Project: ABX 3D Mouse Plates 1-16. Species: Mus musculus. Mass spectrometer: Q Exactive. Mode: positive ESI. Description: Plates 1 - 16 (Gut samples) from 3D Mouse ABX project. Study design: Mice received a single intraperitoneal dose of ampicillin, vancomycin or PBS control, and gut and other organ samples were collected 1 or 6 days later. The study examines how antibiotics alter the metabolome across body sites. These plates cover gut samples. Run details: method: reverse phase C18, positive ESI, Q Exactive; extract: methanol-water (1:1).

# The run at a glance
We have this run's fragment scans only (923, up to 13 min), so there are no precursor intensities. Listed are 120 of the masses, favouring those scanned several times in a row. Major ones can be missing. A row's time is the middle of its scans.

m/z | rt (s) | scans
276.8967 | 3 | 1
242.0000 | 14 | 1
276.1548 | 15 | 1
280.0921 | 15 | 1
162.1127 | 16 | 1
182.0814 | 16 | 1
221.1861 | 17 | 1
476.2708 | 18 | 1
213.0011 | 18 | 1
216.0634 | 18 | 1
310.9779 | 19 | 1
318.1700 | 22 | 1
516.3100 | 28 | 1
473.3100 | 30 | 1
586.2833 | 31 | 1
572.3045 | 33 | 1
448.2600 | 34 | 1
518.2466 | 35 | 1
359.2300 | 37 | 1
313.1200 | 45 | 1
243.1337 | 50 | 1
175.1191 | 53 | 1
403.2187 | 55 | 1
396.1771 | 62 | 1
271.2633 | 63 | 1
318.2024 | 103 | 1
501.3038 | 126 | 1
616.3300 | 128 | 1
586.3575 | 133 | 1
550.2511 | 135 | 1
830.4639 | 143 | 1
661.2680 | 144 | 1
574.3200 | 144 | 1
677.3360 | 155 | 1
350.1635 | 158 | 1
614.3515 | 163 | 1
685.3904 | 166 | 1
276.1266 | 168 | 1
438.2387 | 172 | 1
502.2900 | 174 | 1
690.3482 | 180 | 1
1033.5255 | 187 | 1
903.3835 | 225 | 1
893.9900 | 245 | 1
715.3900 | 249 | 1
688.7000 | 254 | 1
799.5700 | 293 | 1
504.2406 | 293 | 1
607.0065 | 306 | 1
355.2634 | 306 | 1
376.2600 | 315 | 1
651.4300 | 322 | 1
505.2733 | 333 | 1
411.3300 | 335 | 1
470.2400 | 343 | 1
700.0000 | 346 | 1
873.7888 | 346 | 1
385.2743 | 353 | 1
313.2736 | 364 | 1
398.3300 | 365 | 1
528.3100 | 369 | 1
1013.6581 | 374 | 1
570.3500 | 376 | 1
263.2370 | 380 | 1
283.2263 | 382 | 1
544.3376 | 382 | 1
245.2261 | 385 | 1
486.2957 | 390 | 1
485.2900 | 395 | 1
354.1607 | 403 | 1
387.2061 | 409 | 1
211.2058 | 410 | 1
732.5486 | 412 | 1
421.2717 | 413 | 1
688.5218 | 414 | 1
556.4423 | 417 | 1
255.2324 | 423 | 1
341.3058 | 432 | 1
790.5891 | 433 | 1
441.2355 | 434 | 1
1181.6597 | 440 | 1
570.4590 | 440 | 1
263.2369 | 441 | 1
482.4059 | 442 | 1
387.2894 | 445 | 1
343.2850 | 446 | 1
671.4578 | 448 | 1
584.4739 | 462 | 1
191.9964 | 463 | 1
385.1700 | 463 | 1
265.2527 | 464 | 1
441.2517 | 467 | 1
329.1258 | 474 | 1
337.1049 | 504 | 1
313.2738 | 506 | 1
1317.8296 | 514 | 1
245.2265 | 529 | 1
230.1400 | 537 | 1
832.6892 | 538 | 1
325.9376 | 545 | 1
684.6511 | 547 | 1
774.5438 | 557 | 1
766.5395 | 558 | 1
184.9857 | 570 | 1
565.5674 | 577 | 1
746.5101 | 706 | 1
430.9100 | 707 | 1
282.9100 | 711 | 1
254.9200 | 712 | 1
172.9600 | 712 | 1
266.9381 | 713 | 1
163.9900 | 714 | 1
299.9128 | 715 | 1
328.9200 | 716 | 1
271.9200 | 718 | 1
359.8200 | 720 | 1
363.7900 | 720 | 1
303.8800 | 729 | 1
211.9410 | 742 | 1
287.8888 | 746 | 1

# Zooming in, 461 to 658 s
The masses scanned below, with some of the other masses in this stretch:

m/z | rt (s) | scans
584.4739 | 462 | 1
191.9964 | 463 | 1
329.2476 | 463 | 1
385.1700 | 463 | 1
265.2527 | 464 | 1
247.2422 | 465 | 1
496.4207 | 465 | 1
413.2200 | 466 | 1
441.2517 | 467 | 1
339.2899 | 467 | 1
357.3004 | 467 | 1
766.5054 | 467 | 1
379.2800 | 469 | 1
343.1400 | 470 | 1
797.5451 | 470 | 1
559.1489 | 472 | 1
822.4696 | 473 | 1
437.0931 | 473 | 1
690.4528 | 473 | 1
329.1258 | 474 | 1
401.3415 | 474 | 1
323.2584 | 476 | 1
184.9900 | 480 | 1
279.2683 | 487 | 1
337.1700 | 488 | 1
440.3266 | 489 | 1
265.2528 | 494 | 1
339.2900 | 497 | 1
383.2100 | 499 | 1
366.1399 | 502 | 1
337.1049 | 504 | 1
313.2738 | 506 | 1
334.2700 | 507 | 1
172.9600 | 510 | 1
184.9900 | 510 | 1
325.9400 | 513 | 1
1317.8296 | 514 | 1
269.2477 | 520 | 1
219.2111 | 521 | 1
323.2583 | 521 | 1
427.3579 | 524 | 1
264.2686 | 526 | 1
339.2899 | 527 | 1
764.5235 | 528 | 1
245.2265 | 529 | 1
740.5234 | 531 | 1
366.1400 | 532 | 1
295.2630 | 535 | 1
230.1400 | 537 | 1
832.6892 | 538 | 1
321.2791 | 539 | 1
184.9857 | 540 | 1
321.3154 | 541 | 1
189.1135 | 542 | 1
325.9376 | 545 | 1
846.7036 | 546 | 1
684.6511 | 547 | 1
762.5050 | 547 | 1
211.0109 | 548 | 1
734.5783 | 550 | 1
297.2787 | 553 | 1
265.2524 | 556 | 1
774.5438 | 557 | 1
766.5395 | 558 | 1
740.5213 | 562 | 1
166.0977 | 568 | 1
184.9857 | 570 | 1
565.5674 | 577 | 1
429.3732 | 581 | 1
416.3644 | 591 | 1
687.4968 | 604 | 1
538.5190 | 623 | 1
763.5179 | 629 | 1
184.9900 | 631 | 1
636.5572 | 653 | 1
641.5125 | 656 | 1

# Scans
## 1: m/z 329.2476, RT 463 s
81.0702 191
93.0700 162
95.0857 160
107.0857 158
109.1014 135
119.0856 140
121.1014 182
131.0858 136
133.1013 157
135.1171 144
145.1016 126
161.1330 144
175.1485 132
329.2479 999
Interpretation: The ion is C22H33O2+.
Peak formulas, by exact mass:
- 81.0702 C6H9+
- 93.0700 C7H9+
- 95.0857 C7H11+
- 107.0857 C8H11+
- 109.1014 C8H13+
- 119.0856 C9H11+
- 121.1014 C9H13+
- 131.0858 C10H11+
- 133.1013 C10H13+
- 135.1171 C10H15+
- 145.1016 C11H13+
- 161.1330 C12H17+
- 175.1485 C13H19+
- 329.2479 C22H33O2+ precursor

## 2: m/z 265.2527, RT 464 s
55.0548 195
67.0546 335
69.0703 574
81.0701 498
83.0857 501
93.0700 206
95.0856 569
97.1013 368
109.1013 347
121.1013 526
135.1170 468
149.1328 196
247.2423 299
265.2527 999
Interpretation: The ion is C18H33O+.
Peak formulas, by exact mass:
- 55.0548 C4H7+
- 67.0546 C5H7+
- 69.0703 C5H9+
- 81.0701 C6H9+
- 83.0857 C6H11+
- 93.0700 C7H9+
- 95.0856 C7H11+
- 97.1013 C7H13+
- 109.1013 C8H13+
- 121.1013 C9H13+
- 135.1170 C10H15+
- 149.1328 C11H17+
- 247.2423 C18H31+
- 265.2527 C18H33O+ precursor

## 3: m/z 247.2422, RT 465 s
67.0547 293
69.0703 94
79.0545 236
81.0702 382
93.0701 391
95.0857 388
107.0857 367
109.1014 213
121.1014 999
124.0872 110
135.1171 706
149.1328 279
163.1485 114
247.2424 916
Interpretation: The ion is C18H31+.
Peak formulas, by exact mass:
- 67.0547 C5H7+
- 69.0703 C5H9+
- 79.0545 C6H7+
- 81.0702 C6H9+
- 93.0701 C7H9+
- 95.0857 C7H11+
- 107.0857 C8H11+
- 109.1014 C8H13+
- 121.1014 C9H13+
- 135.1171 C10H15+
- 149.1328 C11H17+
- 163.1485 C12H19+
- 247.2424 C18H31+ precursor

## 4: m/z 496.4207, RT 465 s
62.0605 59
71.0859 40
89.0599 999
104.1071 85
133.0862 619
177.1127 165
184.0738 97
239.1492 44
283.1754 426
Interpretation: Likely formula C26H54O7 ([M+NH4]+, ion C26H58NO7+).
Peak formulas, by exact mass:
- 71.0859 C5H11+
- 239.1492 C10H23O6+
- 283.1754 C12H27O7+

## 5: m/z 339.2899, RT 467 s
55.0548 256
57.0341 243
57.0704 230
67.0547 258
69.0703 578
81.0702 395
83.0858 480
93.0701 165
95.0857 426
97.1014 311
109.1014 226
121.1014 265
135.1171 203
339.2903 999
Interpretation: The ion is C21H39O3+. Class: Glycerolipids.
Peak formulas, by exact mass:
- 55.0548 C4H7+
- 57.0341 C3H5O+
- 57.0704 C4H9+
- 67.0547 C5H7+
- 69.0703 C5H9+
- 81.0702 C6H9+
- 83.0858 C6H11+
- 93.0701 C7H9+
- 95.0857 C7H11+
- 97.1014 C7H13+
- 109.1014 C8H13+
- 121.1014 C9H13+
- 135.1171 C10H15+
- 339.2903 C21H39O3+ precursor

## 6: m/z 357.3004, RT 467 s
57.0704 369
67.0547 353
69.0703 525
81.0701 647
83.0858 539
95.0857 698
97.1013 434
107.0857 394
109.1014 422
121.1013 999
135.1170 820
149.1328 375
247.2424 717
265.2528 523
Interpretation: A weak lead: MG 18:1, C21H40O4, [M+H]+.
Peak formulas, by exact mass:
- 57.0704 C4H9+
- 67.0547 C5H7+
- 69.0703 C5H9+
- 81.0701 C6H9+
- 83.0858 C6H11+
- 95.0857 C7H11+
- 97.1013 C7H13+
- 107.0857 C8H11+
- 109.1014 C8H13+
- 121.1013 C9H13+
- 135.1170 C10H15+
- 149.1328 C11H17+
- 247.2424 C18H31+
- 265.2528 C18H33O+

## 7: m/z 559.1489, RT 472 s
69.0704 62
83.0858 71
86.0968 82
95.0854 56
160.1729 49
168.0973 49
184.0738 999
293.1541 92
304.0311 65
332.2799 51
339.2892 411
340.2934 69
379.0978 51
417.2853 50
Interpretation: Low-mass fragments fit 95.0854 C7H11+, 86.0968 C5H12N+, 83.0858 C6H11+, 69.0704 C5H9+.

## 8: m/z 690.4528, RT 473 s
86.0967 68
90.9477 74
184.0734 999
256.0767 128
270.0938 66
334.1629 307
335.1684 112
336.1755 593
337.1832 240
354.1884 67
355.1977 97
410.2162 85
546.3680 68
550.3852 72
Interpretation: Precursor ion composition C39H65NO7P+; no structure assigned.
Peak formulas, by exact mass:
- 86.0967 C5H12N+
- 184.0734 C5H15NO4P+
- 256.0767 C18H10NO+
- 336.1755 C25H22N+
- 337.1832 C25H23N+•

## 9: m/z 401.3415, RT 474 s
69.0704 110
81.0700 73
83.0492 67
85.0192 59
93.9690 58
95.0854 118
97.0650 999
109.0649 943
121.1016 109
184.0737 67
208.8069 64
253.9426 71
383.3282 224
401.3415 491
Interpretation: The ion is C27H45O2+.
Peak formulas, by exact mass:
- 69.0704 C5H9+
- 81.0700 C6H9+
- 83.0492 C5H7O+
- 95.0854 C7H11+
- 97.0650 C6H9O+
- 109.0649 C7H9O+
- 121.1016 C9H13+
- 401.3415 C27H45O2+ precursor

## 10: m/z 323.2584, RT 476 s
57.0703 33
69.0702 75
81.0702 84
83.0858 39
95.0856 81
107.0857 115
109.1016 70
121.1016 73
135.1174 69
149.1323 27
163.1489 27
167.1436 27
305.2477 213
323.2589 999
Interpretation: The ion is C20H35O3+.
Peak formulas, by exact mass:
- 57.0703 C4H9+
- 69.0702 C5H9+
- 81.0702 C6H9+
- 83.0858 C6H11+
- 95.0856 C7H11+
- 107.0857 C8H11+
- 109.1016 C8H13+
- 121.1016 C9H13+
- 135.1174 C10H15+
- 149.1323 C11H17+
- 163.1489 C12H19+
- 167.1436 C11H19O+
- 305.2477 C20H33O2+
- 323.2589 C20H35O3+ precursor

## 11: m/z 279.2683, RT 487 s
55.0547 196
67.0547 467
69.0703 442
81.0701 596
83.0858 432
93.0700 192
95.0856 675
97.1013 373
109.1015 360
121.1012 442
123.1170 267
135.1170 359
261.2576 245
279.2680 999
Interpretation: The ion is C19H35O+.
Peak formulas, by exact mass:
- 55.0547 C4H7+
- 67.0547 C5H7+
- 69.0703 C5H9+
- 81.0701 C6H9+
- 83.0858 C6H11+
- 93.0700 C7H9+
- 95.0856 C7H11+
- 97.1013 C7H13+
- 109.1015 C8H13+
- 121.1012 C9H13+
- 123.1170 C9H15+
- 135.1170 C10H15+
- 261.2576 C19H33+
- 279.2680 C19H35O+ precursor

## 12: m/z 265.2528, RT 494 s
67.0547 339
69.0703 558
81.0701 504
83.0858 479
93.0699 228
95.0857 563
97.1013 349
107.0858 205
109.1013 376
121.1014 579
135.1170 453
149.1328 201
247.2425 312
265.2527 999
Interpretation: The ion is C18H33O+.
Peak formulas, by exact mass:
- 67.0547 C5H7+
- 69.0703 C5H9+
- 81.0701 C6H9+
- 83.0858 C6H11+
- 93.0699 C7H9+
- 95.0857 C7H11+
- 97.1013 C7H13+
- 107.0858 C8H11+
- 109.1013 C8H13+
- 121.1014 C9H13+
- 135.1170 C10H15+
- 149.1328 C11H17+
- 247.2425 C18H31+
- 265.2527 C18H33O+ precursor

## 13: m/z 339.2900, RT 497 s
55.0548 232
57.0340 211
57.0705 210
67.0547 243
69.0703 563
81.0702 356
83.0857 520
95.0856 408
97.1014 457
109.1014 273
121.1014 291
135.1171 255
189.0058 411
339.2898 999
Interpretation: MG 18:1, C21H40O4, [M+H-H2O]+ (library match).
Peak formulas, by exact mass:
- 55.0548 C4H7+
- 57.0340 C3H5O+
- 57.0705 C4H9+
- 67.0547 C5H7+
- 69.0703 C5H9+
- 81.0702 C6H9+
- 83.0857 C6H11+
- 95.0856 C7H11+
- 97.1014 C7H13+
- 109.1014 C8H13+
- 121.1014 C9H13+
- 135.1171 C10H15+
- 339.2898 C21H39O3+ precursor

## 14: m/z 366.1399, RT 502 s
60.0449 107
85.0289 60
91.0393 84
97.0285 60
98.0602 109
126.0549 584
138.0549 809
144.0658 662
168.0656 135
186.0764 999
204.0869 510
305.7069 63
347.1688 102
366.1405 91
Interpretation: The ion is C14H24NO10+.
Peak formulas, by exact mass:
- 60.0449 C2H6NO+
- 85.0289 C4H5O2+
- 91.0393 C3H7O3+
- 97.0285 C5H5O2+
- 98.0602 C5H8NO+
- 126.0549 C6H8NO2+
- 138.0549 C7H8NO2+
- 144.0658 C6H10NO3+
- 168.0656 C8H10NO3+
- 186.0764 C8H12NO4+
- 204.0869 C8H14NO5+
- 366.1405 C14H24NO10+ precursor

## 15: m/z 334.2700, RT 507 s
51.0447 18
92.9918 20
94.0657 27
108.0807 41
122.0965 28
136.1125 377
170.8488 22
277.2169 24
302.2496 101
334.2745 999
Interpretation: Low-mass fragments fit 122.0965 C8H12N+, 108.0807 C7H10N+, 94.0657 C6H8N+. Tentative formulas, best first: C16H36N3O4+, score 0.36.

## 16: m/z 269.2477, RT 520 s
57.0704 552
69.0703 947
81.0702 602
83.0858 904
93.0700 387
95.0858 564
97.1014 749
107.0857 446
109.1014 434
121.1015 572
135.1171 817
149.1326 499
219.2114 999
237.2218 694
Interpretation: The ion is C17H33O2+. Class: Fatty Acyls.
Structure candidates for C17H34O3 [M+H-H2O]+, most likely first:
- methyl 7-hydroxyhexadecanoate, CCCCCCCCCC(O)CCCCCC(=O)OC (0.07)
- methyl 10-hydroxyhexadecanoate, CCCCCCC(O)CCCCCCCCC(=O)OC (0.07)
- methyl 8-hydroxyhexadecanoate, CCCCCCCCC(O)CCCCCCC(=O)OC (0.06)
- methyl 6-hydroxyhexadecanoate, CCCCCCCCCCC(O)CCCCC(=O)OC (0.05)
- methyl 9-hydroxyhexadecanoate, CCCCCCCC(O)CCCCCCCC(=O)OC (0.03)
- other (0.72)
Peak formulas, by exact mass:
- 57.0704 C4H9+
- 69.0703 C5H9+
- 81.0702 C6H9+
- 83.0858 C6H11+
- 93.0700 C7H9+
- 95.0858 C7H11+
- 97.1014 C7H13+
- 107.0857 C8H11+
- 109.1014 C8H13+
- 121.1015 C9H13+
- 135.1171 C10H15+
- 219.2114 C16H27+
- 237.2218 C16H29O+

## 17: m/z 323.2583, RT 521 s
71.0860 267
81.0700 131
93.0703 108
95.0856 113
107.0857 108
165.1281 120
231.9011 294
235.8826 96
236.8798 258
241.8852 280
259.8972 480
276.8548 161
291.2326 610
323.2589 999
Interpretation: The ion is C20H35O3+.
Peak formulas, by exact mass:
- 71.0860 C5H11+
- 81.0700 C6H9+
- 93.0703 C7H9+
- 95.0856 C7H11+
- 107.0857 C8H11+
- 165.1281 C11H17O+
- 291.2326 C19H31O2+
- 323.2589 C20H35O3+ precursor

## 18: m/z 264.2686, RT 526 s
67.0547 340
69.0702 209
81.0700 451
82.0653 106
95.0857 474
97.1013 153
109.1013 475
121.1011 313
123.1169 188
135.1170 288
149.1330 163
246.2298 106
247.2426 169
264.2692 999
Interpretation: The ion is C18H34N+.
Peak formulas, by exact mass:
- 67.0547 C5H7+
- 69.0702 C5H9+
- 81.0700 C6H9+
- 82.0653 C5H8N+
- 95.0857 C7H11+
- 97.1013 C7H13+
- 109.1013 C8H13+
- 121.1011 C9H13+
- 123.1169 C9H15+
- 135.1170 C10H15+
- 149.1330 C11H17+
- 247.2426 C18H31+
- 264.2692 C18H34N+ precursor

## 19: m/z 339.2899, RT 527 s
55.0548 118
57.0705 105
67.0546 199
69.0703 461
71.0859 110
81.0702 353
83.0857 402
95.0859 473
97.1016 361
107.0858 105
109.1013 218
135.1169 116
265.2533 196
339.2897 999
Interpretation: Likely formula C21H40O4 ([M+H-H2O]+, ion C21H39O3+).
Peak formulas, by exact mass:
- 55.0548 C4H7+
- 57.0705 C4H9+
- 67.0546 C5H7+
- 69.0703 C5H9+
- 71.0859 C5H11+
- 81.0702 C6H9+
- 83.0857 C6H11+
- 95.0859 C7H11+
- 97.1016 C7H13+
- 107.0858 C8H11+
- 109.1013 C8H13+
- 135.1169 C10H15+
- 265.2533 C18H33O+
- 339.2897 C21H39O3+ precursor

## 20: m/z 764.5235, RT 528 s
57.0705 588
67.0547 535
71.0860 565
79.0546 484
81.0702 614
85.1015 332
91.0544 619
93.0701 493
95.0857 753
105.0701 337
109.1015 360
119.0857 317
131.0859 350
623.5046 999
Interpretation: Level 3: PE 38:6 | C43H74NO8P | [M+H]+.
Peak formulas, by exact mass:
- 57.0705 C4H9+
- 67.0547 C5H7+
- 71.0860 C5H11+
- 79.0546 C6H7+
- 81.0702 C6H9+
- 85.1015 C6H13+
- 91.0544 C7H7+
- 93.0701 C7H9+
- 95.0857 C7H11+
- 105.0701 C8H9+
- 109.1015 C8H13+
- 119.0857 C9H11+
- 131.0859 C10H11+
- 623.5046 C41H67O4+

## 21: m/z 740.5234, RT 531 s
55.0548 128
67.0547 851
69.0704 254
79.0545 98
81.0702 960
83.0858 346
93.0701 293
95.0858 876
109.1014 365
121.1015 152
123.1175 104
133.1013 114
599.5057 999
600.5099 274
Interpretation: [M+H]+ of PE 36:4, C41H74NO8P (rule-based lipid annotation).
Peak formulas, by exact mass:
- 55.0548 C4H7+
- 67.0547 C5H7+
- 69.0704 C5H9+
- 79.0545 C6H7+
- 81.0702 C6H9+
- 83.0858 C6H11+
- 93.0701 C7H9+
- 95.0858 C7H11+
- 109.1014 C8H13+
- 121.1015 C9H13+
- 123.1175 C9H15+
- 133.1013 C10H13+
- 599.5057 C39H67O4+

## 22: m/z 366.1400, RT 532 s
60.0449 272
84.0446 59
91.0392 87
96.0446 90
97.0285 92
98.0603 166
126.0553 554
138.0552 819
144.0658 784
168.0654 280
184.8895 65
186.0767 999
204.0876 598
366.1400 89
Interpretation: The ion is C14H24NO10+.
Peak formulas, by exact mass:
- 60.0449 C2H6NO+
- 84.0446 C4H6NO+
- 91.0392 C3H7O3+
- 96.0446 C5H6NO+
- 97.0285 C5H5O2+
- 98.0603 C5H8NO+
- 126.0553 C6H8NO2+
- 138.0552 C7H8NO2+
- 144.0658 C6H10NO3+
- 168.0654 C8H10NO3+
- 186.0767 C8H12NO4+
- 204.0876 C8H14NO5+
- 366.1400 C14H24NO10+ precursor

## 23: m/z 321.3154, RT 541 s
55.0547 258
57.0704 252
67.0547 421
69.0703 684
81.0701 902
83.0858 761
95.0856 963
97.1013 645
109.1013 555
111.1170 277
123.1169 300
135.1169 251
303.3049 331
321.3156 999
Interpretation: The ion is C22H41O+.
Peak formulas, by exact mass:
- 55.0547 C4H7+
- 57.0704 C4H9+
- 67.0547 C5H7+
- 69.0703 C5H9+
- 81.0701 C6H9+
- 83.0858 C6H11+
- 95.0856 C7H11+
- 97.1013 C7H13+
- 109.1013 C8H13+
- 111.1170 C8H15+
- 123.1169 C9H15+
- 135.1169 C10H15+
- 303.3049 C22H39+
- 321.3156 C22H41O+ precursor

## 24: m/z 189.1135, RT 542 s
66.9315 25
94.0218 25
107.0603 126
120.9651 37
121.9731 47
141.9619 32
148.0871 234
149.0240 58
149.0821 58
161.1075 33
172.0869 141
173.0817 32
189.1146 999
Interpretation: The ion is C10H13N4+.
Peak formulas, by exact mass:
- 107.0603 C6H7N2+
- 148.0871 C8H10N3+
- 149.0821 C7H9N4+
- 172.0869 C10H10N3+
- 173.0817 C9H9N4+
- 189.1146 C10H13N4+ precursor

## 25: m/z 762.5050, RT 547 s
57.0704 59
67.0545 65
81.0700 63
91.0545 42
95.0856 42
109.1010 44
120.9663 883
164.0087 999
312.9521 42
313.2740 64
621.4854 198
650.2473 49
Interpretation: Likely formula C41H74NO8P ([M+Na]+, ion C41H74NNaO8P+).
Peak formulas, by exact mass:
- 57.0704 C4H9+
- 67.0545 C5H7+
- 81.0700 C6H9+
- 91.0545 C7H7+
- 95.0856 C7H11+
- 109.1010 C8H13+
- 164.0087 C2H8NNaO4P+
- 313.2740 C19H37O3+
- 621.4854 C39H66NaO4+

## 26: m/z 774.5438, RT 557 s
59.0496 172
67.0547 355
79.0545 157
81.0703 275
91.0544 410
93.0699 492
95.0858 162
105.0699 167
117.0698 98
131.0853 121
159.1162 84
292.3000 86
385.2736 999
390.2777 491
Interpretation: The ion is C45H77NO7P+. Class: Glycerophospholipids.
Peak formulas, by exact mass:
- 59.0496 C3H7O+
- 67.0547 C5H7+
- 79.0545 C6H7+
- 81.0703 C6H9+
- 91.0544 C7H7+
- 93.0699 C7H9+
- 95.0858 C7H11+
- 105.0699 C8H9+
- 117.0698 C9H9+
- 131.0853 C10H11+
- 159.1162 C12H15+
- 292.3000 C20H38N+
- 390.2777 C20H41NO4P+

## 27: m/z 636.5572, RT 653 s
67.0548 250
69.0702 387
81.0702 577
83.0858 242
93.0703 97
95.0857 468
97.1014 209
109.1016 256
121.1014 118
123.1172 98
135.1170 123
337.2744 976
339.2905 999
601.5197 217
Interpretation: DG 18:1_18:2, C39H70O5, [M+NH4]+; diacylglycerol by its class-specific fragments.
Peak formulas, by exact mass:
- 67.0548 C5H7+
- 69.0702 C5H9+
- 81.0702 C6H9+
- 83.0858 C6H11+
- 93.0703 C7H9+
- 95.0857 C7H11+
- 97.1014 C7H13+
- 109.1016 C8H13+
- 121.1014 C9H13+
- 123.1172 C9H15+
- 135.1170 C10H15+
- 337.2744 C21H37O3+
- 339.2905 C21H39O3+
- 601.5197 C39H69O4+

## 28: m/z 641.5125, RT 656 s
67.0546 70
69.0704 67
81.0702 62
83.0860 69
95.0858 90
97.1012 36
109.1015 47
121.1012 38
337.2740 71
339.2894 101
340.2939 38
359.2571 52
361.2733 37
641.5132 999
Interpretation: Comes out with scan 27, and together they fit one molecule, C39H70O5, as [M+NH4]+ there and [M+Na]+ here. That would make the ion C39H70NaO5+.
Peak formulas, by exact mass:
- 67.0546 C5H7+
- 69.0704 C5H9+
- 81.0702 C6H9+
- 83.0860 C6H11+
- 95.0858 C7H11+
- 97.1012 C7H13+
- 109.1015 C8H13+
- 121.1012 C9H13+
- 337.2740 C21H37O3+
- 339.2894 C21H39O3+
- 359.2571 C21H36NaO3+
- 641.5132 C39H70NaO5+ precursor

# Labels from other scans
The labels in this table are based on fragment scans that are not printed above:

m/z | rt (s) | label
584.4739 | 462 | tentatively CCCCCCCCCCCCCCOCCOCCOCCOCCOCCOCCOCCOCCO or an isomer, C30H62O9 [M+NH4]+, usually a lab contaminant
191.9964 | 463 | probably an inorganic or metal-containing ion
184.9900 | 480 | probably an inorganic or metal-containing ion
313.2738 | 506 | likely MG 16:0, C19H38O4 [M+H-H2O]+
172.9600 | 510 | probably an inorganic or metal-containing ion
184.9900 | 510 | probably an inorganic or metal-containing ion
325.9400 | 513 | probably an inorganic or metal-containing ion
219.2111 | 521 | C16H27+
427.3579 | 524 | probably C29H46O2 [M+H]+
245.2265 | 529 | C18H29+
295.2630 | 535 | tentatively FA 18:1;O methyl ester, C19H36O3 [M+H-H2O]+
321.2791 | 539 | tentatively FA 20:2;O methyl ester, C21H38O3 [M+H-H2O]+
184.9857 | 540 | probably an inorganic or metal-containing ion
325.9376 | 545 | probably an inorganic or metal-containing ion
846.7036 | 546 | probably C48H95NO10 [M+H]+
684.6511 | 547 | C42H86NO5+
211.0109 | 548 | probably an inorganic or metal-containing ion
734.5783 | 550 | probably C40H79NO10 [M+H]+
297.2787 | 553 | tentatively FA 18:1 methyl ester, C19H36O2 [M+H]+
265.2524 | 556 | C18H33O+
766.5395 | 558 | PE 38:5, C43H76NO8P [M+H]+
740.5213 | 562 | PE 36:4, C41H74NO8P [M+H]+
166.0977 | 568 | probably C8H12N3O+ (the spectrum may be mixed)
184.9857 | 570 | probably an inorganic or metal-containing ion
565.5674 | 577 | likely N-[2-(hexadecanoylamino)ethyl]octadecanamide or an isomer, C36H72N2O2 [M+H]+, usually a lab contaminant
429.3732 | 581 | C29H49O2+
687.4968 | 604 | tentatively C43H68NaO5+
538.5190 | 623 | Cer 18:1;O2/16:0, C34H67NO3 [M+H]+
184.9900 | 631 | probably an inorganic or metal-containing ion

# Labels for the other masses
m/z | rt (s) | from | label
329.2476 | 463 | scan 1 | C22H33O2+
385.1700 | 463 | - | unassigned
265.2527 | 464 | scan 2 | C18H33O+
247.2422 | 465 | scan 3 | C18H31+
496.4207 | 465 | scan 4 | probably C26H54O7 [M+NH4]+
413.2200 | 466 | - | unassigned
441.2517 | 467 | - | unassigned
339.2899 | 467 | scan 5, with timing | probably [M+H-H2O]+ of the molecule that gives 357.3004 (tentatively MG 18:1)
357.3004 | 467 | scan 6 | tentatively MG 18:1, C21H40O4 [M+H]+
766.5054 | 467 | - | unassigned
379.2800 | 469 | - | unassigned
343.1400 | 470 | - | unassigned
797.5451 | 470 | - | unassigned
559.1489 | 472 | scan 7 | unassigned
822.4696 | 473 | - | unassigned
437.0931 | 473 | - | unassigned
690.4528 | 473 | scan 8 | C39H65NO7P+
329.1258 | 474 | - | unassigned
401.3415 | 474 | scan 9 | C27H45O2+
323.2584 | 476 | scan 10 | C20H35O3+
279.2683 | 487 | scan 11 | C19H35O+
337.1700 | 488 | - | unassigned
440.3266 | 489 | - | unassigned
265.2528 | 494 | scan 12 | C18H33O+
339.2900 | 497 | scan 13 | putatively MG 18:1, C21H40O4 [M+H-H2O]+
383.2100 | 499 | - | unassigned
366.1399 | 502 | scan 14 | C14H24NO10+
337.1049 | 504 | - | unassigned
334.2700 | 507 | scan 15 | unassigned
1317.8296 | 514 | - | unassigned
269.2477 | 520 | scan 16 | C17H33O2+
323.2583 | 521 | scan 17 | C20H35O3+
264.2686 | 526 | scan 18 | C18H34N+
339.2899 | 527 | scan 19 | probably C21H40O4 [M+H-H2O]+
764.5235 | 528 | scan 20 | PE 38:6, C43H74NO8P [M+H]+
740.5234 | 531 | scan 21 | PE 36:4, C41H74NO8P [M+H]+
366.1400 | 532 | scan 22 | C14H24NO10+
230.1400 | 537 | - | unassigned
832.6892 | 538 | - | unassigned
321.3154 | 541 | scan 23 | C22H41O+
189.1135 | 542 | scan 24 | C10H13N4+
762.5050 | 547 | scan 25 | probably C41H74NO8P [M+Na]+
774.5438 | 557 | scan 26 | C45H77NO7P+
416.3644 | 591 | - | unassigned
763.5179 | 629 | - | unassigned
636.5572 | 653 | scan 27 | DG 18:1_18:2, C39H70O5 [M+NH4]+
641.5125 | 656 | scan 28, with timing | probably [M+Na]+ of the molecule that gives 636.5572 (DG 18:1_18:2)

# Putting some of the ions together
- At 467 s, 2 masses probably come from one molecule, tentatively MG 18:1 (C21H40O4): 357.3004 [M+H]+ and 339.2899 [M+H-H2O]+.
- At 653 s, 2 masses probably come from one molecule, DG 18:1_18:2 (C39H70O5): 636.5572 [M+NH4]+ and 641.5125 [M+Na]+.